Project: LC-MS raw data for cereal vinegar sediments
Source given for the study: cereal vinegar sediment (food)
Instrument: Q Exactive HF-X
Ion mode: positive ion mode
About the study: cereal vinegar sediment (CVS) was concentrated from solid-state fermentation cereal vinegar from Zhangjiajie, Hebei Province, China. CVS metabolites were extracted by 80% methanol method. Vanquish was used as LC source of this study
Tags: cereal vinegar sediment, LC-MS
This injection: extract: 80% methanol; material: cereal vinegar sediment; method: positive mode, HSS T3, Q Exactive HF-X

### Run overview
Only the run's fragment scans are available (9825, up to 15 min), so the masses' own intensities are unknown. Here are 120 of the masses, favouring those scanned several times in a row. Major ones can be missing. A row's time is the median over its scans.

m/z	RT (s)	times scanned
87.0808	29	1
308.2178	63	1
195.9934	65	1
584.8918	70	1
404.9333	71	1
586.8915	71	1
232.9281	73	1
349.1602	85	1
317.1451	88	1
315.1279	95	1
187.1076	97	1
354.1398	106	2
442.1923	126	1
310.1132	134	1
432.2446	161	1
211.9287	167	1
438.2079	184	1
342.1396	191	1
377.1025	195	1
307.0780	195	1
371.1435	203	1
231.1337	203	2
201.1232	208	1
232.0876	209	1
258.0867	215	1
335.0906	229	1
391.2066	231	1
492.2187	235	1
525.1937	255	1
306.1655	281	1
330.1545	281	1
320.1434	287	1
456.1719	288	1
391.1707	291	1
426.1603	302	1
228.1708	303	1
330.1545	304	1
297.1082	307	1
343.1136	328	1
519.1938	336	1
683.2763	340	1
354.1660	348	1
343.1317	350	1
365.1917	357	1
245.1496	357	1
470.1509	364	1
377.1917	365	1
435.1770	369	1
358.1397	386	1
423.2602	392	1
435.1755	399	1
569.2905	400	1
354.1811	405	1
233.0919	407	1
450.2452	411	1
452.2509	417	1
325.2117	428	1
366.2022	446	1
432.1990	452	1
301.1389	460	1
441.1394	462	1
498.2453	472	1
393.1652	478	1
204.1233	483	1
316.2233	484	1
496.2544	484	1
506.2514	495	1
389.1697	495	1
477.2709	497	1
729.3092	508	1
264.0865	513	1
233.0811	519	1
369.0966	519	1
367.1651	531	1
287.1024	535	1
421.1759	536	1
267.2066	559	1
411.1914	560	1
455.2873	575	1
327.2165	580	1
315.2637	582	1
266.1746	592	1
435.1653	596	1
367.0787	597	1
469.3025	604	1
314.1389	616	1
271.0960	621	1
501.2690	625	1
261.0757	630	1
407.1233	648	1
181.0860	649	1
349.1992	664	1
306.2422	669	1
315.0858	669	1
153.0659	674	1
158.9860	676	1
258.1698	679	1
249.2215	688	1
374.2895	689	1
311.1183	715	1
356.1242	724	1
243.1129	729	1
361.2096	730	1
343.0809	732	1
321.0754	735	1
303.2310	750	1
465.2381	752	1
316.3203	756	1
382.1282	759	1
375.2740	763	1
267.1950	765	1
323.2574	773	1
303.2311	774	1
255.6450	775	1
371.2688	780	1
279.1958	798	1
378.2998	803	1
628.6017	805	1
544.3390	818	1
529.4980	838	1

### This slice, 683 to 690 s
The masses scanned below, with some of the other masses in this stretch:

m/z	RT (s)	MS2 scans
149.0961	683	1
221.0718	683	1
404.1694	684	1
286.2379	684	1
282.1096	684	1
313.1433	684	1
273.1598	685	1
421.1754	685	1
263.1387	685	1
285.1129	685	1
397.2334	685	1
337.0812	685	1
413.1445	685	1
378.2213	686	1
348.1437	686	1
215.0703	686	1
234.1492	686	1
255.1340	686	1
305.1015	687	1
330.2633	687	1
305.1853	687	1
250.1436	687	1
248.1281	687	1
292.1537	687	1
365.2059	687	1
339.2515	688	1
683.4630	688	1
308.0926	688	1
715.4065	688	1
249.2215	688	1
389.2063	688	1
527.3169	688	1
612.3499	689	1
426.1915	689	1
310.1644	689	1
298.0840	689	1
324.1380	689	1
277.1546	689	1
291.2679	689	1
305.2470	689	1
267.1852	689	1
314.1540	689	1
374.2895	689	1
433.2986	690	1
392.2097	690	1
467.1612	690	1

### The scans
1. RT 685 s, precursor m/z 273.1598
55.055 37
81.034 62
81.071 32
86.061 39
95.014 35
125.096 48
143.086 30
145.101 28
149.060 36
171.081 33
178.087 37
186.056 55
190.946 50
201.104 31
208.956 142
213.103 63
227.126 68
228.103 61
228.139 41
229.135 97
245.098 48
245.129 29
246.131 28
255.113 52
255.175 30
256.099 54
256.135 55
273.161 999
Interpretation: Mass differences fit NH3 to 256.135, C2H4 to 245.129, CH3NO to 228.139, C2H7N to 228.103. Small ions: 145.101 C11H13+, 143.086 C11H11+, 125.096 C8H13O+, 95.014 C5H3O2+, 86.061 C4H8NO+, 81.071 C6H9+, 81.034 C5H5O+, 55.055 C4H7+.

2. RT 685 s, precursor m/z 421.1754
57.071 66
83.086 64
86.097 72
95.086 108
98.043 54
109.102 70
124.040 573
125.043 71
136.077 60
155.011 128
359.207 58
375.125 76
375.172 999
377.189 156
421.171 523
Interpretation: Mass differences fit CH2O2 to 375.172. Small ions: 124.040 C6H6NO2+, 109.102 C8H13+, 95.086 C7H11+, 86.097 C5H12N+, 83.086 C6H11+.

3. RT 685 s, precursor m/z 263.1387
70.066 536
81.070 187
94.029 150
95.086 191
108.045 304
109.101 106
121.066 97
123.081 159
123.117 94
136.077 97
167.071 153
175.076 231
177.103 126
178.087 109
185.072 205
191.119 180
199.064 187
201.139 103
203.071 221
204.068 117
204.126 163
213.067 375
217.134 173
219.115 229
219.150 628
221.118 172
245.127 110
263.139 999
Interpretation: Likely formula C14H18N2O3 ([M+H]+, ion C14H19N2O3+). Confidence 0.74.
Peak formulas, by exact mass:
  263.139 C14H19N2O3+ precursor
  221.118 C13H17O3+
  219.150 C13H19N2O+
  219.115 C12H15N2O2+
  217.134 C13H17N2O+
  204.126 C12H16N2O+•
  203.071 C12H11O3+
  201.139 C13H17N2+
  199.064 C12H9NO2+•
  191.119 C11H15N2O+
  185.072 C11H9N2O+
  178.087 C10H12NO2+
  177.103 C10H13N2O+
  175.076 C11H11O2+
  167.071 C9H11O3+
  136.077 C8H10NO+
  123.117 C9H15+
  123.081 C8H11O+
  121.066 C8H9O+
  109.101 C8H13+
  108.045 C6H6NO+
  95.086 C7H11+
  94.029 C5H4NO+
  81.070 C6H9+
  70.066 C4H8N+

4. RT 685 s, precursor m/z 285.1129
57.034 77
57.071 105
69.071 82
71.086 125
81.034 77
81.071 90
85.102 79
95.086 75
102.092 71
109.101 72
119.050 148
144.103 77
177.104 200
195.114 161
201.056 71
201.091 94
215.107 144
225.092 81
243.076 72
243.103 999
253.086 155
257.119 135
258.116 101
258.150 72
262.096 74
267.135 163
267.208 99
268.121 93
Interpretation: Mass differences fit CO to 257.119, C2H2O to 243.103. Small ions: 144.103 C7H14NO2+, 102.092 C5H12NO+, 95.086 C7H11+, 85.102 C6H13+, 81.071 C6H9+, 81.034 C5H5O+, 71.086 C5H11+, 69.071 C5H9+, 57.034 C3H5O+. Candidate ion formulas, none certain: C17H17O4+, score 0.43.

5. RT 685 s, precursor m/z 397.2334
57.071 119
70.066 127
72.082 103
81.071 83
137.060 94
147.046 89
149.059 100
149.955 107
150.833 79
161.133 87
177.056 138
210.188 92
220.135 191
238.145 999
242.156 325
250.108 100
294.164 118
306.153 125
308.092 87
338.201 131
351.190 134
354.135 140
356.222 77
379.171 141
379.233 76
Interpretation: Tentative composition C20H33N2O6+. Confidence 0.57.
Peak formulas, by exact mass:
  250.108 C13H16NO4+
  238.145 C13H20NO3+
  220.135 C13H18NO2+
  177.056 C10H9O3+
  161.133 C12H17+
  137.060 C8H9O2+
  72.082 C4H10N+
  70.066 C4H8N+
  57.071 C4H9+

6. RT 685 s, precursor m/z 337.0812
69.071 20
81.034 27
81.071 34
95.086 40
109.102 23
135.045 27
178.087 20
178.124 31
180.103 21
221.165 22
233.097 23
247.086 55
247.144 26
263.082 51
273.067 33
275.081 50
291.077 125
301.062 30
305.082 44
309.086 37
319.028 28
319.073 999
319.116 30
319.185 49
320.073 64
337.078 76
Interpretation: Mass differences fit H2O to 319.073, CH2O2 to 291.077. Candidate ion formulas, none certain: C9H23O9P2+, score 0.53; C10H17N4O7S+, score 0.14; C14H19NaO6P+, score 0.11. If right, neutral C9H22O9P2, [M+H]+. Under C9H23O9P2+: fragment formulas: 319.073 C9H21O8P2+, 291.077 C8H21O7P2+, 275.081 C8H21O6P2+, 263.082 C7H21O6P2+, 247.086 C7H21O5P2+.

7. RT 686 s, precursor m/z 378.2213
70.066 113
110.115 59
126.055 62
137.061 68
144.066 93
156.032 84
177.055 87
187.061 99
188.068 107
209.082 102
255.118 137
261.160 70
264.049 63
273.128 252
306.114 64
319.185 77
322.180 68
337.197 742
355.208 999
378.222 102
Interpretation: Small ions: 144.066 C6H10NO3+, 137.061 C8H9O2+.

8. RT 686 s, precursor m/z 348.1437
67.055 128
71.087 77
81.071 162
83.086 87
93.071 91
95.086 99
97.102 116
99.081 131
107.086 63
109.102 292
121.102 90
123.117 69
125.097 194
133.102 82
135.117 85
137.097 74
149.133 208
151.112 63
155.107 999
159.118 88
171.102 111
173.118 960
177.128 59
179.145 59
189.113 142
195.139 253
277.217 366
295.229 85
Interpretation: Tentative composition C18H22NO6+. Confidence 0.59.
Peak formulas, by exact mass:
  195.139 C12H19O2+
  189.113 C9H17O4+
  179.145 C12H19O+
  177.128 C12H17O+
  173.118 C9H17O3+
  171.102 C9H15O3+
  159.118 C12H15+
  155.107 C9H15O2+
  151.112 C10H15O+
  149.133 C11H17+
  137.097 C9H13O+
  135.117 C10H15+
  133.102 C10H13+
  125.097 C8H13O+
  123.117 C9H15+
  121.102 C9H13+
  109.102 C8H13+
  107.086 C8H11+
  99.081 C6H11O+
  97.102 C7H13+
  95.086 C7H11+
  93.071 C7H9+
  83.086 C6H11+
  81.071 C6H9+
  71.087 C5H11+
  67.055 C5H7+

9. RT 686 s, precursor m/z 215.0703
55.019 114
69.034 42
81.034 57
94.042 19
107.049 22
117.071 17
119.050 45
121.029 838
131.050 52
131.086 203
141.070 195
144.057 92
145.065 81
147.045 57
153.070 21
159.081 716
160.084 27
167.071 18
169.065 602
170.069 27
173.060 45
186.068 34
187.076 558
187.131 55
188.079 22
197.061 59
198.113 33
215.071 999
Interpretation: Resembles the [M+H]+ spectrum of Plumbagin (CC1=CC(=O)c2c(O)cccc2C1=O, m/z 189.0546); the precursor differs by +C2H2. Ion C13H11O3+, neutral C13H10O3. The link is tentative.
Peak formulas, by exact mass:
  215.071 C13H11O3+ precursor
  197.061 C13H9O2+
  187.076 C12H11O2+
  173.060 C11H9O2+
  169.065 C12H9O+
  159.081 C11H11O+
  147.045 C9H7O2+
  144.057 C10H8O+•
  141.070 C11H9+
  121.029 C7H5O2+

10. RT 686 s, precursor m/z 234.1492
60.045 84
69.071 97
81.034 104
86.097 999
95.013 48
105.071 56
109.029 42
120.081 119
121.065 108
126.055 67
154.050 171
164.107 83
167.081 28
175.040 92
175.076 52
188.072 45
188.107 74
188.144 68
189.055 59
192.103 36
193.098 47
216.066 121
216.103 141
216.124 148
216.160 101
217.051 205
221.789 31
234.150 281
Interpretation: Composition C14H20NO2+; not identified further. Confidence 0.99.
Peak formulas, by exact mass:
  234.150 C14H20NO2+ precursor
  188.144 C13H18N+
  188.107 C12H14NO+
  175.076 C11H11O2+
  164.107 C10H14NO+
  126.055 C6H8NO2+
  121.065 C8H9O+
  120.081 C8H10N+
  109.029 C6H5O2+
  105.071 C8H9+
  95.013 C5H3O2+
  86.097 C5H12N+
  81.034 C5H5O+
  69.071 C5H9+
  60.045 C2H6NO+

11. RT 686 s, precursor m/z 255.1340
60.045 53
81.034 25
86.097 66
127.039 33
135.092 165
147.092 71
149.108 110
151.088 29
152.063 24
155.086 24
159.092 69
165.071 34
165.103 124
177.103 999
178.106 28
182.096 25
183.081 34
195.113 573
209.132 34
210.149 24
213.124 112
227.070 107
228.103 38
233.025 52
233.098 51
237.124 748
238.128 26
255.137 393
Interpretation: Likely formula C12H18N2O4 ([M+H]+, ion C12H19N2O4+). Confidence 0.96.
Peak formulas, by exact mass:
  255.137 C12H19N2O4+ precursor
  237.124 C12H17N2O3+
  213.124 C10H17N2O3+
  195.113 C10H15N2O2+
  177.103 C10H13N2O+
  165.103 C9H13N2O+
  159.092 C10H11N2+
  149.108 C9H13N2+
  147.092 C9H11N2+
  135.092 C8H11N2+
  86.097 C5H12N+
  60.045 C2H6NO+

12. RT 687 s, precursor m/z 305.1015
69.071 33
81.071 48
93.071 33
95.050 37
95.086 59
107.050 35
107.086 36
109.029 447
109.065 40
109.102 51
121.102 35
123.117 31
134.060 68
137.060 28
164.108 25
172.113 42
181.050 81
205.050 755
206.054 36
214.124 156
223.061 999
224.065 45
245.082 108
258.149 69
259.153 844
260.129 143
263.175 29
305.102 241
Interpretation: Likely formula C16H16O6 ([M+H]+, ion C16H17O6+). Confidence 0.85.
Peak formulas, by exact mass:
  305.102 C16H17O6+ precursor
  245.082 C14H13O4+
  223.061 C11H11O5+
  205.050 C11H9O4+
  181.050 C9H9O4+
  109.102 C8H13+
  109.029 C6H5O2+
  95.086 C7H11+
  81.071 C6H9+

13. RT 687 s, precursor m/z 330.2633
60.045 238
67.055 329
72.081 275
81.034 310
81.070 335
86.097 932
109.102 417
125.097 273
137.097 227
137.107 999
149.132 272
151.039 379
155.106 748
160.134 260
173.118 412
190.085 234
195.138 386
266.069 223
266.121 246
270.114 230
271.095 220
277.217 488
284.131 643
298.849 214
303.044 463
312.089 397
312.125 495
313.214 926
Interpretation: Tentative composition C18H36NO4+.

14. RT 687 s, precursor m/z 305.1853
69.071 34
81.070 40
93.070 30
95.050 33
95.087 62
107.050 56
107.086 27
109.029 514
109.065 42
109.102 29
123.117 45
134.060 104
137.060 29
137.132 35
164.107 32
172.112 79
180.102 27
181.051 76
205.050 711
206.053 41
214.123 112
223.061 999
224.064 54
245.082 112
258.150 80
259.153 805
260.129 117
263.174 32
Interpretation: Mass differences fit C2H7N to 260.129, C3H9NO2 to 214.123. Small ions: 172.112 C12H14N+, 109.029 C6H5O2+, 107.050 C7H7O+, 95.087 C7H11+.

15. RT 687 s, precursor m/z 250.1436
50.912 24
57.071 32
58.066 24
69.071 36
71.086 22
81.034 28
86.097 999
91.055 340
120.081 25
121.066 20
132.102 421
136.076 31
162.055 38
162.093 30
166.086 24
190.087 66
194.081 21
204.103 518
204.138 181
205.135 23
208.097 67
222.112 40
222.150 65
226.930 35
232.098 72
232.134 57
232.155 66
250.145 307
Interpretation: Composition C14H20NO3+; not identified further. Confidence 1.00.
Peak formulas, by exact mass:
  250.145 C14H20NO3+ precursor
  232.134 C14H18NO2+
  222.150 C13H20NO2+
  208.097 C11H14NO3+
  204.103 C12H14NO2+
  190.087 C11H12NO2+
  132.102 C6H14NO2+
  91.055 C7H7+
  86.097 C5H12N+

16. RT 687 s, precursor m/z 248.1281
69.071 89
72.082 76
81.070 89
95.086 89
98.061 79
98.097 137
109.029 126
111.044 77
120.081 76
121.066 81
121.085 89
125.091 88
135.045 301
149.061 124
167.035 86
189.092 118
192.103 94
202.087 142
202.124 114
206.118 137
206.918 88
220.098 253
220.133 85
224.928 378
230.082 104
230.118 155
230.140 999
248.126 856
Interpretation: Mass differences fit H2O to 230.118, C2H4 to 220.098, C2H2O to 206.118, C2H6O to 202.087. Small ions: 121.066 C8H9O+, 120.081 C8H10N+, 111.044 C6H7O2+, 109.029 C6H5O2+, 98.097 C6H12N+, 98.061 C5H8NO+, 95.086 C7H11+, 81.070 C6H9+, 69.071 C5H9+.

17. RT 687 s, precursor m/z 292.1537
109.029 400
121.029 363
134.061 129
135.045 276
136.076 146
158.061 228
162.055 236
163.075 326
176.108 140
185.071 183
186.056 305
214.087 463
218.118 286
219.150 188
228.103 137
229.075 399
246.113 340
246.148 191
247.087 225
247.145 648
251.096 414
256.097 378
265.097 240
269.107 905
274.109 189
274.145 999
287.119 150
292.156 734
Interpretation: Tentative composition C16H22NO4+. This ion alone may not settle the call.

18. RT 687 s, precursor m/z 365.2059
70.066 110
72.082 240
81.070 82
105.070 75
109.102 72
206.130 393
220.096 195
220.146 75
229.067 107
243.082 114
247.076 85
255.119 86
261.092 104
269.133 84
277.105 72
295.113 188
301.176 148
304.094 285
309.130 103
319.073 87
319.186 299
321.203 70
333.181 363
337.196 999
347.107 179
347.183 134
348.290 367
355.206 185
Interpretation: Mass differences fit CH4O to 333.181. Small ions: 109.102 C8H13+, 105.070 C8H9+, 81.070 C6H9+, 72.082 C4H10N+, 70.066 C4H8N+.

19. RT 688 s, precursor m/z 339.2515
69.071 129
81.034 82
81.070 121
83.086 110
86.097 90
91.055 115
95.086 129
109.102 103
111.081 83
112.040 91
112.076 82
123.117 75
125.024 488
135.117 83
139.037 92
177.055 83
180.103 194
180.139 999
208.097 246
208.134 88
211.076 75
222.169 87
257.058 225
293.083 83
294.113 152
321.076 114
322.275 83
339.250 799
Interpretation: Small ions: 135.117 C10H15+, 125.024 C6H5O3+, 123.117 C9H15+, 112.076 C6H10NO+, 112.040 C5H6NO2+, 111.081 C7H11O+, 109.102 C8H13+, 95.086 C7H11+, 91.055 C7H7+, 86.097 C5H12N+, 83.086 C6H11+, 81.070 C6H9+, 81.034 C5H5O+, 69.071 C5H9+.

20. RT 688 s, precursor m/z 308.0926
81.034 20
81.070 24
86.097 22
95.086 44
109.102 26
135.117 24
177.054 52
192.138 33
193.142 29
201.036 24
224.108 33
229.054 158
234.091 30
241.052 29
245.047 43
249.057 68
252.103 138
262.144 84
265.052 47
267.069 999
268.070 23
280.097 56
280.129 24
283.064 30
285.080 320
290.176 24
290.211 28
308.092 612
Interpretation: Reads as metal adduct ion. Confidence 0.50.

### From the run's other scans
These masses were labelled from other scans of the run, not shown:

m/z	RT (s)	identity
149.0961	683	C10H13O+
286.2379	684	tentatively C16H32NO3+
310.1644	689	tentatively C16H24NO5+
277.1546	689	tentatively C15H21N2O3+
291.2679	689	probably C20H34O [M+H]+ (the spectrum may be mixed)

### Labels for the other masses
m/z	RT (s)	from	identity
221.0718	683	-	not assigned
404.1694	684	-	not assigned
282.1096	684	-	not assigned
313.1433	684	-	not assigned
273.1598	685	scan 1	not assigned
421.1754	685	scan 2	not assigned
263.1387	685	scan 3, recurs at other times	probably C14H18N2O3 [M+H]+ (perhaps background, or a peak's tail)
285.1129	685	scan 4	not assigned
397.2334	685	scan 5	tentatively C20H33N2O6+
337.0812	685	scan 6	not assigned
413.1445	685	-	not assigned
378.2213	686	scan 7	not assigned
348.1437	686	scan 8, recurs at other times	tentatively C18H22NO6+ (perhaps background, or a peak's tail)
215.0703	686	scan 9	probably C13H10O3 [M+H]+
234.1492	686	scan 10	C14H20NO2+
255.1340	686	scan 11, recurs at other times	probably C12H18N2O4 [M+H]+ (perhaps background, or a peak's tail)
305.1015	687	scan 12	probably C16H16O6 [M+H]+
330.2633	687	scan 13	tentatively C18H36NO4+
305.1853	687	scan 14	not assigned
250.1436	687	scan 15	C14H20NO3+
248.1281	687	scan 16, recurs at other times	not assigned (perhaps background, or a peak's tail)
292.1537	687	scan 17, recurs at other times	tentatively C16H22NO4+ (perhaps background, or a peak's tail)
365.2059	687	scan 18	not assigned
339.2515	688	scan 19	not assigned
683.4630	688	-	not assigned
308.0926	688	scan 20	probably a metal adduct ion
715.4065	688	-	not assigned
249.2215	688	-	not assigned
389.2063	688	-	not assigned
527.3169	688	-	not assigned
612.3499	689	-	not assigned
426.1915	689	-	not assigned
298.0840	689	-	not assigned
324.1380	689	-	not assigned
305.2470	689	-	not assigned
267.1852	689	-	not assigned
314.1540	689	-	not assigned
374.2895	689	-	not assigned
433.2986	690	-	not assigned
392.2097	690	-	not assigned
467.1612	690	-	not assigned